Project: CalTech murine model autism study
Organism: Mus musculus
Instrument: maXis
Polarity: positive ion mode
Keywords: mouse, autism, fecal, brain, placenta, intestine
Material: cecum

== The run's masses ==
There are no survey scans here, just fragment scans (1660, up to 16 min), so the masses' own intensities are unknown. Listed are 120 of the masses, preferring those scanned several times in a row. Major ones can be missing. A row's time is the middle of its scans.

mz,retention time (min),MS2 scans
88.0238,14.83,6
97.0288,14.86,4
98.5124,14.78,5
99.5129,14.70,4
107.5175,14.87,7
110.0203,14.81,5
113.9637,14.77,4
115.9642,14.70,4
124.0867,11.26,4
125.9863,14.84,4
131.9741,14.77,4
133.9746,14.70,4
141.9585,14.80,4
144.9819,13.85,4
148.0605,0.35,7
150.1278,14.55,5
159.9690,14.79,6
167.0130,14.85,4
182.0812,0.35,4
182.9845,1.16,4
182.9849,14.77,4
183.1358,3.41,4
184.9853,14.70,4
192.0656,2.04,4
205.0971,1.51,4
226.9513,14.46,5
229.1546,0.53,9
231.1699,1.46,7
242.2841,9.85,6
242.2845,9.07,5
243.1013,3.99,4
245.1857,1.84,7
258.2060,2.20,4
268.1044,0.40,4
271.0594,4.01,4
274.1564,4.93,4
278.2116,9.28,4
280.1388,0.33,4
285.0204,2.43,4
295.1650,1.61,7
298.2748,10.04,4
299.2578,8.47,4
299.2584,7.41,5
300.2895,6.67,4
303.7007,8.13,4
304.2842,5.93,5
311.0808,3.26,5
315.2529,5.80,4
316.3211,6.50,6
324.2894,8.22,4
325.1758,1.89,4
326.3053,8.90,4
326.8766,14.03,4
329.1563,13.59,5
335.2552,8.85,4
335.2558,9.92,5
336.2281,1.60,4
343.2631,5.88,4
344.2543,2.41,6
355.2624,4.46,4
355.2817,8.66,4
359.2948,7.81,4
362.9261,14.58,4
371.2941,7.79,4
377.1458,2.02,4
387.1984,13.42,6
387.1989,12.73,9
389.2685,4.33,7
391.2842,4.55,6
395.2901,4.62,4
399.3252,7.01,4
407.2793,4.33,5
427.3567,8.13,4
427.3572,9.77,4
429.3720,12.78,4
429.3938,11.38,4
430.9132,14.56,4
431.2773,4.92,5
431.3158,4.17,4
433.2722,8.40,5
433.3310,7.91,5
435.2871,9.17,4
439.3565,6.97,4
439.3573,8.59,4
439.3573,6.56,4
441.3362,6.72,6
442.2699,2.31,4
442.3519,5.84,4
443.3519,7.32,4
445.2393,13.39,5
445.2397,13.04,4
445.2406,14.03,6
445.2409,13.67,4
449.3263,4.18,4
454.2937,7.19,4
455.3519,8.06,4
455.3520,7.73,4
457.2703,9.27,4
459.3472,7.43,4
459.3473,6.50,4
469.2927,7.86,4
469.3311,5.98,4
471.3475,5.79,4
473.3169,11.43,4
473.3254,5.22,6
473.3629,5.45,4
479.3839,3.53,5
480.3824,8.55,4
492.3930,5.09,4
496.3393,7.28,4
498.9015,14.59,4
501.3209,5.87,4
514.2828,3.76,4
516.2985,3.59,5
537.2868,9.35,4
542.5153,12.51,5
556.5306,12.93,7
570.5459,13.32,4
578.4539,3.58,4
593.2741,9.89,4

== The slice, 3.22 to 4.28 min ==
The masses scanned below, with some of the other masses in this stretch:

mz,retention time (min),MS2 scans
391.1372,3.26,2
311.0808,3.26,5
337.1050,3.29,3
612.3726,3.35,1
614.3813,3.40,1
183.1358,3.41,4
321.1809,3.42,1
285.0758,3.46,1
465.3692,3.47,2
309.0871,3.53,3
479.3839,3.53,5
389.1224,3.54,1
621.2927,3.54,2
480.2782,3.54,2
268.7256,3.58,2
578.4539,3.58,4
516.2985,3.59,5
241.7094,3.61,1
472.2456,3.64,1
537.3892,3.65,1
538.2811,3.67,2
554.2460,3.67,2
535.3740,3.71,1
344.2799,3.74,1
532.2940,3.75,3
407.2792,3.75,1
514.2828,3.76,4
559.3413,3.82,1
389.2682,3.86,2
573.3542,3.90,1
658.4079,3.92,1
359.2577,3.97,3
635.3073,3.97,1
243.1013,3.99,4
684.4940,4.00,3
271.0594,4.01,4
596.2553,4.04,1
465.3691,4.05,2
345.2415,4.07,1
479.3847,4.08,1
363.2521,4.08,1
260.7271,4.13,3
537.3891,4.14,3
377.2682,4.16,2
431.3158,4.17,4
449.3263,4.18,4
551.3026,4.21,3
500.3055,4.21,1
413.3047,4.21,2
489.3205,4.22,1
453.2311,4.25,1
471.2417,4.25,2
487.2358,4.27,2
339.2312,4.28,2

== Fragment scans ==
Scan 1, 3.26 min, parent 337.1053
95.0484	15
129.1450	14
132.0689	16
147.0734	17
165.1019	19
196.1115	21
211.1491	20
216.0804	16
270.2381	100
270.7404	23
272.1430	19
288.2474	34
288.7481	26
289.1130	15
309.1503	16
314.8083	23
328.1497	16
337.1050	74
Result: Composition C18H18NaO5+; not identified further. This ion alone may not settle the call. Much of the strong signal is not assigned to this ion.

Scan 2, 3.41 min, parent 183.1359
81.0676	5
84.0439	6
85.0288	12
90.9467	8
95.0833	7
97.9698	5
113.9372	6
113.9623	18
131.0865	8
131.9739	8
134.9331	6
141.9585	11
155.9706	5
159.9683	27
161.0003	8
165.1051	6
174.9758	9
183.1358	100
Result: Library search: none. Formula: undetermined.

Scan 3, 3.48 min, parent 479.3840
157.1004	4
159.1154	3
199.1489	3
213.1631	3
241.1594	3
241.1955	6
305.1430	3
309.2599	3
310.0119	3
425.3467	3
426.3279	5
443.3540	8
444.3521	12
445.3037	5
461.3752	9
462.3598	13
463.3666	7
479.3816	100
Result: Best ion formula, uncertain: C28H51N2O4+.

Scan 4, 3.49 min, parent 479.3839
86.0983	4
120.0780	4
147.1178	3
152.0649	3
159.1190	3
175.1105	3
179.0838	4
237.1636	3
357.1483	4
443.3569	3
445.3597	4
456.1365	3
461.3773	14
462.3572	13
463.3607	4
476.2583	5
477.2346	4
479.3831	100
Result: Best ion formula, uncertain: C28H51N2O4+.

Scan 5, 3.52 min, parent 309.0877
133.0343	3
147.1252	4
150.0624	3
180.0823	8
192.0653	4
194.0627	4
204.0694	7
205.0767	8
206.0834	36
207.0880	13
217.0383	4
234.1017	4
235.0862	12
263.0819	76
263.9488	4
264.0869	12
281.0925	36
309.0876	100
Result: Likely Flazin, O=C(O)c1cc2c([nH]c3ccccc32)c(-c2ccc(CO)o2)n1 (C17H12N2O4, [M+H]+).
Annotated peaks:
205.0767: C14H9N2+
235.0862: C15H11N2O+ loss of C2H2O3
263.0819: C16H11N2O2+ loss of CH2O2
281.0925: C16H13N2O3+ loss of CO
309.0876: precursor
Possible structures for C17H12N2O4 [M+H]+ (probability):
Flazin, O=C(O)c1cc2c([nH]c3ccccc32)c(-c2ccc(CO)o2)n1, p=0.78
other, p=0.22

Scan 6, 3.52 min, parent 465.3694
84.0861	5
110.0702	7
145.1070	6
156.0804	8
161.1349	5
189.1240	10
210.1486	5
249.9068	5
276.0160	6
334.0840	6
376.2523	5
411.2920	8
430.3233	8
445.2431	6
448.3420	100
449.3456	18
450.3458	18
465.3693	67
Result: Best ion formula, uncertain: C27H49N2O4+.
Annotated peaks:
156.0804: C11H10N+
189.1240: C8H17N2O3+
210.1486: C12H20NO2+
448.3420: C27H46NO4+ loss of NH3
465.3693: precursor

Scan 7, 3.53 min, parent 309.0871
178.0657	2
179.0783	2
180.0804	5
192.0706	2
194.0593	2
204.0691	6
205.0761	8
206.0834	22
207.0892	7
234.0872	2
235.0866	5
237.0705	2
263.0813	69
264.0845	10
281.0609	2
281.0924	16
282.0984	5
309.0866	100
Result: Likely Flazin, O=C(O)c1cc2c([nH]c3ccccc32)c(-c2ccc(CO)o2)n1 (C17H12N2O4, [M+H]+).
Annotated peaks:
180.0804: C13H10N+
205.0761: C14H9N2+
235.0866: C15H11N2O+ loss of C2H2O3
263.0813: C16H11N2O2+ loss of CH2O2
281.0924: C16H13N2O3+ loss of CO
309.0866: precursor
Possible structures for C17H12N2O4 [M+H]+ (probability):
Flazin, O=C(O)c1cc2c([nH]c3ccccc32)c(-c2ccc(CO)o2)n1, p=0.79
other, p=0.21

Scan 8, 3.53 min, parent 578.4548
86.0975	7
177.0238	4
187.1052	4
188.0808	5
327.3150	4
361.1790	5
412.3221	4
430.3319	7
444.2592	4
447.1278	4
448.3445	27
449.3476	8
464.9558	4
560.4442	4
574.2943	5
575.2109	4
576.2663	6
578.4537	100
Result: Composition C33H60N3O5+; not identified further. A better scan would help confirm this.

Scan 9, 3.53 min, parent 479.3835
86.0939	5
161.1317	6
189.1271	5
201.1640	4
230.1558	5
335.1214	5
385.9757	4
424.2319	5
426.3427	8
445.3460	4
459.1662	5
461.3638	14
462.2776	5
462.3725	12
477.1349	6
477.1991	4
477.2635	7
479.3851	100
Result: Composition C28H51N2O4+; not identified further. A better scan would help confirm this.

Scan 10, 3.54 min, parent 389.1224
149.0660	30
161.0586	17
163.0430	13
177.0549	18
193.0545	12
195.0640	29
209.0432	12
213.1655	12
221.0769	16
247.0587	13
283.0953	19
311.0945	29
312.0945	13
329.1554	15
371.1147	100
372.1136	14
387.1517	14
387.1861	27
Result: C20H21O8+; most likely C20H20O8 as [M+H]+. No structure assigned.

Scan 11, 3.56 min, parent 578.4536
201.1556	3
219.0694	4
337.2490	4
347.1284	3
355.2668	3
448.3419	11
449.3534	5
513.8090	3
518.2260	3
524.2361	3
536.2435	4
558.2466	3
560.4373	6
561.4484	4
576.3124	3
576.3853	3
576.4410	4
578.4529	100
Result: Composition C33H60N3O5+; not identified further. A better scan would help confirm this.

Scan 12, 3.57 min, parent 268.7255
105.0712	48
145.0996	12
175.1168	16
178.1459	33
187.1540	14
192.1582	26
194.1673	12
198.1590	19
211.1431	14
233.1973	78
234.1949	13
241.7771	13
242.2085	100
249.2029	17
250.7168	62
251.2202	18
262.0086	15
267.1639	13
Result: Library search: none. Formula: undetermined.

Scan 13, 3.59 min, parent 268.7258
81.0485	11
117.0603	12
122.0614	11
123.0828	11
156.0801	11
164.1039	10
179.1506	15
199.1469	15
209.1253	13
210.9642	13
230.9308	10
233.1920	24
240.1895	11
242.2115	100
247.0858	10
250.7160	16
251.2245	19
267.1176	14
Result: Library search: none. Formula: undetermined. Neutral losses: H2O to 250.7160.

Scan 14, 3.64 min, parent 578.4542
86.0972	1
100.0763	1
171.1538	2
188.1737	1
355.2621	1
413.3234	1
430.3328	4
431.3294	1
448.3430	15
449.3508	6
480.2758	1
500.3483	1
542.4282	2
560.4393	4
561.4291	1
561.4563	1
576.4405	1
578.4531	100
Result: Tentatively CC(=O)NCCCCNCCCNC(=O)CCC(C)C1CCC2C3C(O)C(O)C4CC(O)CCC4(C)C3CCC12C (C33H59N3O5, [M+H]+).
Annotated peaks:
86.0972: C5H12N+
100.0763: C5H10NO+
413.3234: C24H45O5+
430.3328: C27H44NO3+
448.3430: C27H46NO4+
449.3508: C30H45N2O+
542.4282: C33H56N3O3+ loss of 2 H2O
560.4393: C33H58N3O4+ loss of H2O
561.4291: C33H57N2O5+ loss of NH3
578.4531: precursor
Possible structures for C33H59N3O5 [M+H]+ (probability):
CC(=O)NCCCCNCCCNC(=O)CCC(C)C1CCC2C3C(O)C(O)C4CC(O)CCC4(C)C3CCC12C, p=0.54
N-acetyl-spermidine-CA, CC(=O)NCCCCNCCCNC(=O)CCC(C)C1CCC2C3C(O)CC4CC(O)CCC4(C)C3CC(O)C12C, p=0.05
CC(=O)NCCCNCCCCNC(=O)CCC(C)C1CCC2C3C(O)CC4CC(O)CCC4(C)C3CC(O)C12C (in silico), p=0.03
other, p=0.38

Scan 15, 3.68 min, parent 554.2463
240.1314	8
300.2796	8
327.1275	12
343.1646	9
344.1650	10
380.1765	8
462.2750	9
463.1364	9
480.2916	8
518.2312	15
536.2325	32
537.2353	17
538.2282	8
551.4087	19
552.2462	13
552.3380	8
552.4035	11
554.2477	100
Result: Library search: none. Formula: undetermined. Neutral losses: H2O to 536.2325.

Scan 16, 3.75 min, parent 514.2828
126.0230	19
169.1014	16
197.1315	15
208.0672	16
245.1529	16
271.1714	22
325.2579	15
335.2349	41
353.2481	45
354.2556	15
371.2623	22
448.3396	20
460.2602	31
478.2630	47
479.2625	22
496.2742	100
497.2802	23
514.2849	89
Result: Tentatively CC(CCC(=O)NCCS(=O)(=O)O)C1CCC2C3C(O)CC4CC(O)CCC4(C)C3CC(=O)C12C (C26H43NO7S, [M+H]+).
Annotated peaks:
126.0230: C2H8NO3S+
169.1014: C13H13+
197.1315: C15H17+
245.1529: C16H21O2+
271.1714: C15H27O2S+
325.2579: C20H37OS+
335.2349: C24H31O+
371.2623: C21H39O3S+
478.2630: C26H40NO5S+ loss of 2 H2O
496.2742: C26H42NO6S+ loss of H2O
514.2849: precursor
Possible structures for C26H43NO7S [M+H]+ (probability):
CC(CCC(=O)NCCS(=O)(=O)O)C1CCC2C3C(O)CC4CC(O)CCC4(C)C3CC(=O)C12C, p=0.63
other, p=0.37

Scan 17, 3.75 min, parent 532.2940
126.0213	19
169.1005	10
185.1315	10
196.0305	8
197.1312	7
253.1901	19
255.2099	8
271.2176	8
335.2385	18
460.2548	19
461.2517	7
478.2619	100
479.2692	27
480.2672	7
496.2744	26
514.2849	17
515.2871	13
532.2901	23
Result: C26H46NO8S+; most likely C26H45NO8S as [M+H]+. No structure assigned.
Annotated peaks:
126.0213: C2H8NO3S+
169.1005: C13H13+
185.1315: C14H17+
197.1312: C15H17+
255.2099: C19H27+
478.2619: C26H40NO5S+ loss of 3 H2O
496.2744: C26H42NO6S+ loss of 2 H2O
514.2849: C26H44NO7S+ loss of H2O
532.2901: precursor
Possible structures for C26H45NO8S [M+H]+ (probability):
CC(CC(O)C(=O)NCCS(=O)(=O)O)C1CCC2C3C(O)CC4CC(O)CCC4(C)C3CC(O)C12C, p=0.15
CC(CC(O)C(=O)NCCS(=O)(=O)O)C1CC(O)C2C3C(O)CC4CC(O)CCC4(C)C3CCC12C, p=0.03
other, p=0.82

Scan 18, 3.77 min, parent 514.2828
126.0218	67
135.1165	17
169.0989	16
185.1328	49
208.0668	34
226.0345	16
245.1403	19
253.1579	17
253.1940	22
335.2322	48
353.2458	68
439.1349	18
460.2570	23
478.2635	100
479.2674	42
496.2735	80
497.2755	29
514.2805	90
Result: Comes out with scan 17, and the two masses fit one molecule, C26H45NO8S, as [M+H]+ there and [M+H-H2O]+ here. The ion is then C26H44NO7S+.
Annotated peaks:
126.0218: C2H8NO3S+
135.1165: C10H15+
185.1328: C14H17+
226.0345: C9H8NO6+
253.1579: C18H21O+
253.1940: C19H25+
353.2458: C24H33O2+
478.2635: C26H40NO5S+ loss of 2 H2O
496.2735: C26H42NO6S+ loss of H2O
514.2805: precursor

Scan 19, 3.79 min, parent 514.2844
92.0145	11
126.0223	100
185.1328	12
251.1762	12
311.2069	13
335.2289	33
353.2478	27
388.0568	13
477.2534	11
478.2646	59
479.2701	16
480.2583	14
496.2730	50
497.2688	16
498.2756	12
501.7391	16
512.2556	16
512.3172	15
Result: Elutes with scan 17, and the two masses fit one molecule, C26H45NO8S, as [M+H]+ there and [M+H-H2O]+ here. That would make the ion C26H44NO7S+.
Annotated peaks:
126.0223: C2H8NO3S+
185.1328: C14H17+
311.2069: C14H31O7+
478.2646: C26H40NO5S+ loss of 2 H2O
496.2730: C26H42NO6S+ loss of H2O

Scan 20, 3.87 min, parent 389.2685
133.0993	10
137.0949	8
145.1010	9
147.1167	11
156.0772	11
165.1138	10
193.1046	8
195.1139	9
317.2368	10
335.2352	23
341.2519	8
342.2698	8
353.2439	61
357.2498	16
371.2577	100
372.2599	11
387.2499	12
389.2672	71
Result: C24H37O4+; most likely C24H36O4 as [M+H]+. No structure assigned. Class: Steroids and steroid derivatives.
Annotated peaks:
137.0949: C9H13O+
145.1010: C11H13+
147.1167: C11H15+
335.2352: C24H31O+ loss of 3 H2O
353.2439: C24H33O2+ loss of 2 H2O
371.2577: C24H35O3+ loss of H2O
389.2672: precursor
Possible structures for C24H36O4 [M+H]+ (probability):
3beta-Hydroxy-11-oxo-5beta-chol-8-en-24-oic Acid, CC(CCC(=O)O)C1CCC2C3=C(C(=O)CC21C)C1(C)CCC(O)CC1CC3, p=0.07
3,12-Diketocholanic acid, CC(CCC(=O)O)C1CCC2C3CCC4CC(=O)CCC4(C)C3CC(=O)C12C, p=0.05
3alpha-Hydroxy-15-oxo-5beta-chol-8-en-24-oic Acid, CC(CCC(=O)O)C1CC(=O)C2C3=C(CCC21C)C1(C)CCC(O)CC1CC3, p=0.04
other, p=0.84

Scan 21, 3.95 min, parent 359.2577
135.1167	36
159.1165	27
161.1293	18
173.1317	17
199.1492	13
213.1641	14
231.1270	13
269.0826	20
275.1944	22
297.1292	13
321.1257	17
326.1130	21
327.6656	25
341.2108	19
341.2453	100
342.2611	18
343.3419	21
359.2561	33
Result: Composition C23H35O3+; not identified further. Much of the strong signal is not assigned to this ion.

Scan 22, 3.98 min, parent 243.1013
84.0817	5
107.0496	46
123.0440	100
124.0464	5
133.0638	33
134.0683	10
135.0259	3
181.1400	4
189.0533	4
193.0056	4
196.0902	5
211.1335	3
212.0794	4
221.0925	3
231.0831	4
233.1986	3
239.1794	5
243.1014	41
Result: C15H15O3+; most likely C15H14O3 as [M+H]+. No structure assigned. A better scan would help confirm this.
Annotated peaks:
107.0496: C7H7O+
123.0440: C7H7O2+
133.0638: C9H9O+
243.1014: precursor
Possible structures for C15H14O3 [M+H]+ (probability):
Equol, Oc1ccc(C2COc3cc(O)ccc3C2)cc1, p=0.31
3-(3-hydroxyphenyl)-3,4-dihydro-2H-1-benzopyran-7-ol, Oc1cccc(C2COc3cc(O)ccc3C2)c1, p=0.04
other, p=0.65

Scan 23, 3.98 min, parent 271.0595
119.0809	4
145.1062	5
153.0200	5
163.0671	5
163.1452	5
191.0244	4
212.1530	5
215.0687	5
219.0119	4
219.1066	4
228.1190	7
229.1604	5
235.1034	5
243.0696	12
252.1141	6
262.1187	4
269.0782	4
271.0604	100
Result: Best ion formula, uncertain: C15H11O5+.

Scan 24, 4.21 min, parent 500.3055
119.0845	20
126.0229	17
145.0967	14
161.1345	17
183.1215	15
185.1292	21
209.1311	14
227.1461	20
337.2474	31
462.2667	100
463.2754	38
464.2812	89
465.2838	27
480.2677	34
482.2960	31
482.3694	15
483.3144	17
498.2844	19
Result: Best ion formula, uncertain: C26H46NO6S+.

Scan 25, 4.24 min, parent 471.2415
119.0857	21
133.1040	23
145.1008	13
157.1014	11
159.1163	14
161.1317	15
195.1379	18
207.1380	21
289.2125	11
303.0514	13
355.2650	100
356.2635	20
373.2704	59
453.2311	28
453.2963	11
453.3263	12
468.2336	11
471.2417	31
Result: Best ion formula, uncertain: C24H39O7S+.
Annotated peaks:
119.0857: C9H11+
133.1040: C7H17S+
145.1008: C11H13+
157.1014: C12H13+
159.1163: C12H15+
161.1317: C12H17+
195.1379: C12H19O2+
207.1380: C13H19O2+
303.0514: C12H15O7S+
355.2650: C21H39O2S+
373.2704: C24H37O3+ loss of H2O4S
453.2311: C24H37O6S+ loss of H2O
471.2417: precursor

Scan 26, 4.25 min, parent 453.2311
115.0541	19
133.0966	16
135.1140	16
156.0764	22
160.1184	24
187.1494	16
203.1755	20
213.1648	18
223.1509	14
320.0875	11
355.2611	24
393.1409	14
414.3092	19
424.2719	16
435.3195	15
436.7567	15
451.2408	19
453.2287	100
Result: Best ion formula, uncertain: C24H37O6S+. This ion alone may not settle the call.

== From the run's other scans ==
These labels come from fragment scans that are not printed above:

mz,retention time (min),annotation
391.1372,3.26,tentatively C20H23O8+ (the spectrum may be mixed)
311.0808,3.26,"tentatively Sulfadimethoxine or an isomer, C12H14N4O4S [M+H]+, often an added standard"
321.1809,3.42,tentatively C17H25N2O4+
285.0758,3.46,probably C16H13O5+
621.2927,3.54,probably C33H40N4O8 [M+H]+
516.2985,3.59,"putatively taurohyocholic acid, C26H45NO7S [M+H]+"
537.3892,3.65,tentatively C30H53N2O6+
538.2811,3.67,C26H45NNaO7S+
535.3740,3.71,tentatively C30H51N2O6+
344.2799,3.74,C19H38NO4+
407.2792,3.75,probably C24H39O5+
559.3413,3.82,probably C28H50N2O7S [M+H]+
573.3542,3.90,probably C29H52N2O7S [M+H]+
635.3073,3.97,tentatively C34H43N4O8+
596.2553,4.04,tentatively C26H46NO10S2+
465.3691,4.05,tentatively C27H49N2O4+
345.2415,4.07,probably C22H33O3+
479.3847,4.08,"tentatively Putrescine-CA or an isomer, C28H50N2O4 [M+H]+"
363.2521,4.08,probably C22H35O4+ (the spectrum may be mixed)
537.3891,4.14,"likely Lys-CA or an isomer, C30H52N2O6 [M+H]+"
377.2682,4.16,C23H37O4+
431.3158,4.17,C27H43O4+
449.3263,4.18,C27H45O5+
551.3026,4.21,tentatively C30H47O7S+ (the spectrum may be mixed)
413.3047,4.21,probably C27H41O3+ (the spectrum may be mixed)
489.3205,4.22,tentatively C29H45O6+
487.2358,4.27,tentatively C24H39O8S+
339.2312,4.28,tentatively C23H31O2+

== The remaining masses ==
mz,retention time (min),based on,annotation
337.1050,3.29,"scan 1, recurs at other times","probably C18H18NaO5+ (the spectrum may be mixed) (perhaps background, or a peak's tail)"
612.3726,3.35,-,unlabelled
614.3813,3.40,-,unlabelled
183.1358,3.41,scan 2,unlabelled
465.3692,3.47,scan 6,tentatively C27H49N2O4+
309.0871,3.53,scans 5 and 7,"likely Flazin, C17H12N2O4 [M+H]+"
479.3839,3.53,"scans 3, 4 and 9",tentatively C28H51N2O4+
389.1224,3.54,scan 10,probably C20H20O8 [M+H]+
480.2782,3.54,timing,probably [M+H-2H2O]+ of the molecule that gives 516.2985 (putatively taurohyocholic acid)
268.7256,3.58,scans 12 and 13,unlabelled
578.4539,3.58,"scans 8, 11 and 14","tentatively CC(=O)NCCCCNCCCNC(=O)CCC(C)C1CCC2C3C(O)C(O)C4CC(O)CCC4(C)C3CCC12C, C33H59N3O5 [M+H]+"
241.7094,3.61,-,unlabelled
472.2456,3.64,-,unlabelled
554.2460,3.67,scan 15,unlabelled
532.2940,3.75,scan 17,probably C26H45NO8S [M+H]+
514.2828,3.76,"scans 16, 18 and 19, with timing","tentatively CC(CCC(=O)NCCS(=O)(=O)O)C1CCC2C3C(O)CC4CC(O)CCC4(C)C3CC(=O)C12C, C26H43NO7S [M+H]+, though it may just be [M+H-H2O]+ of the molecule that gives 532.2940 (C26H45NO8S)"
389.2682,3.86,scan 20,probably C24H36O4 [M+H]+
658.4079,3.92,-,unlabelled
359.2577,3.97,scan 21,probably C23H35O3+ (the spectrum may be mixed)
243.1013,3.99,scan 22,probably C15H14O3 [M+H]+
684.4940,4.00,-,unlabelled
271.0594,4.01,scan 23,tentatively C15H11O5+
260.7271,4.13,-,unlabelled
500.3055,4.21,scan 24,tentatively C26H46NO6S+
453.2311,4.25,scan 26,tentatively C24H37O6S+
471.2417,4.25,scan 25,tentatively C24H39O7S+

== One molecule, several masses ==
- At 3.59 min, 2 masses probably come from one molecule, putatively taurohyocholic acid (C26H45NO7S): 516.2985 [M+H]+ and 480.2782 [M+H-2H2O]+.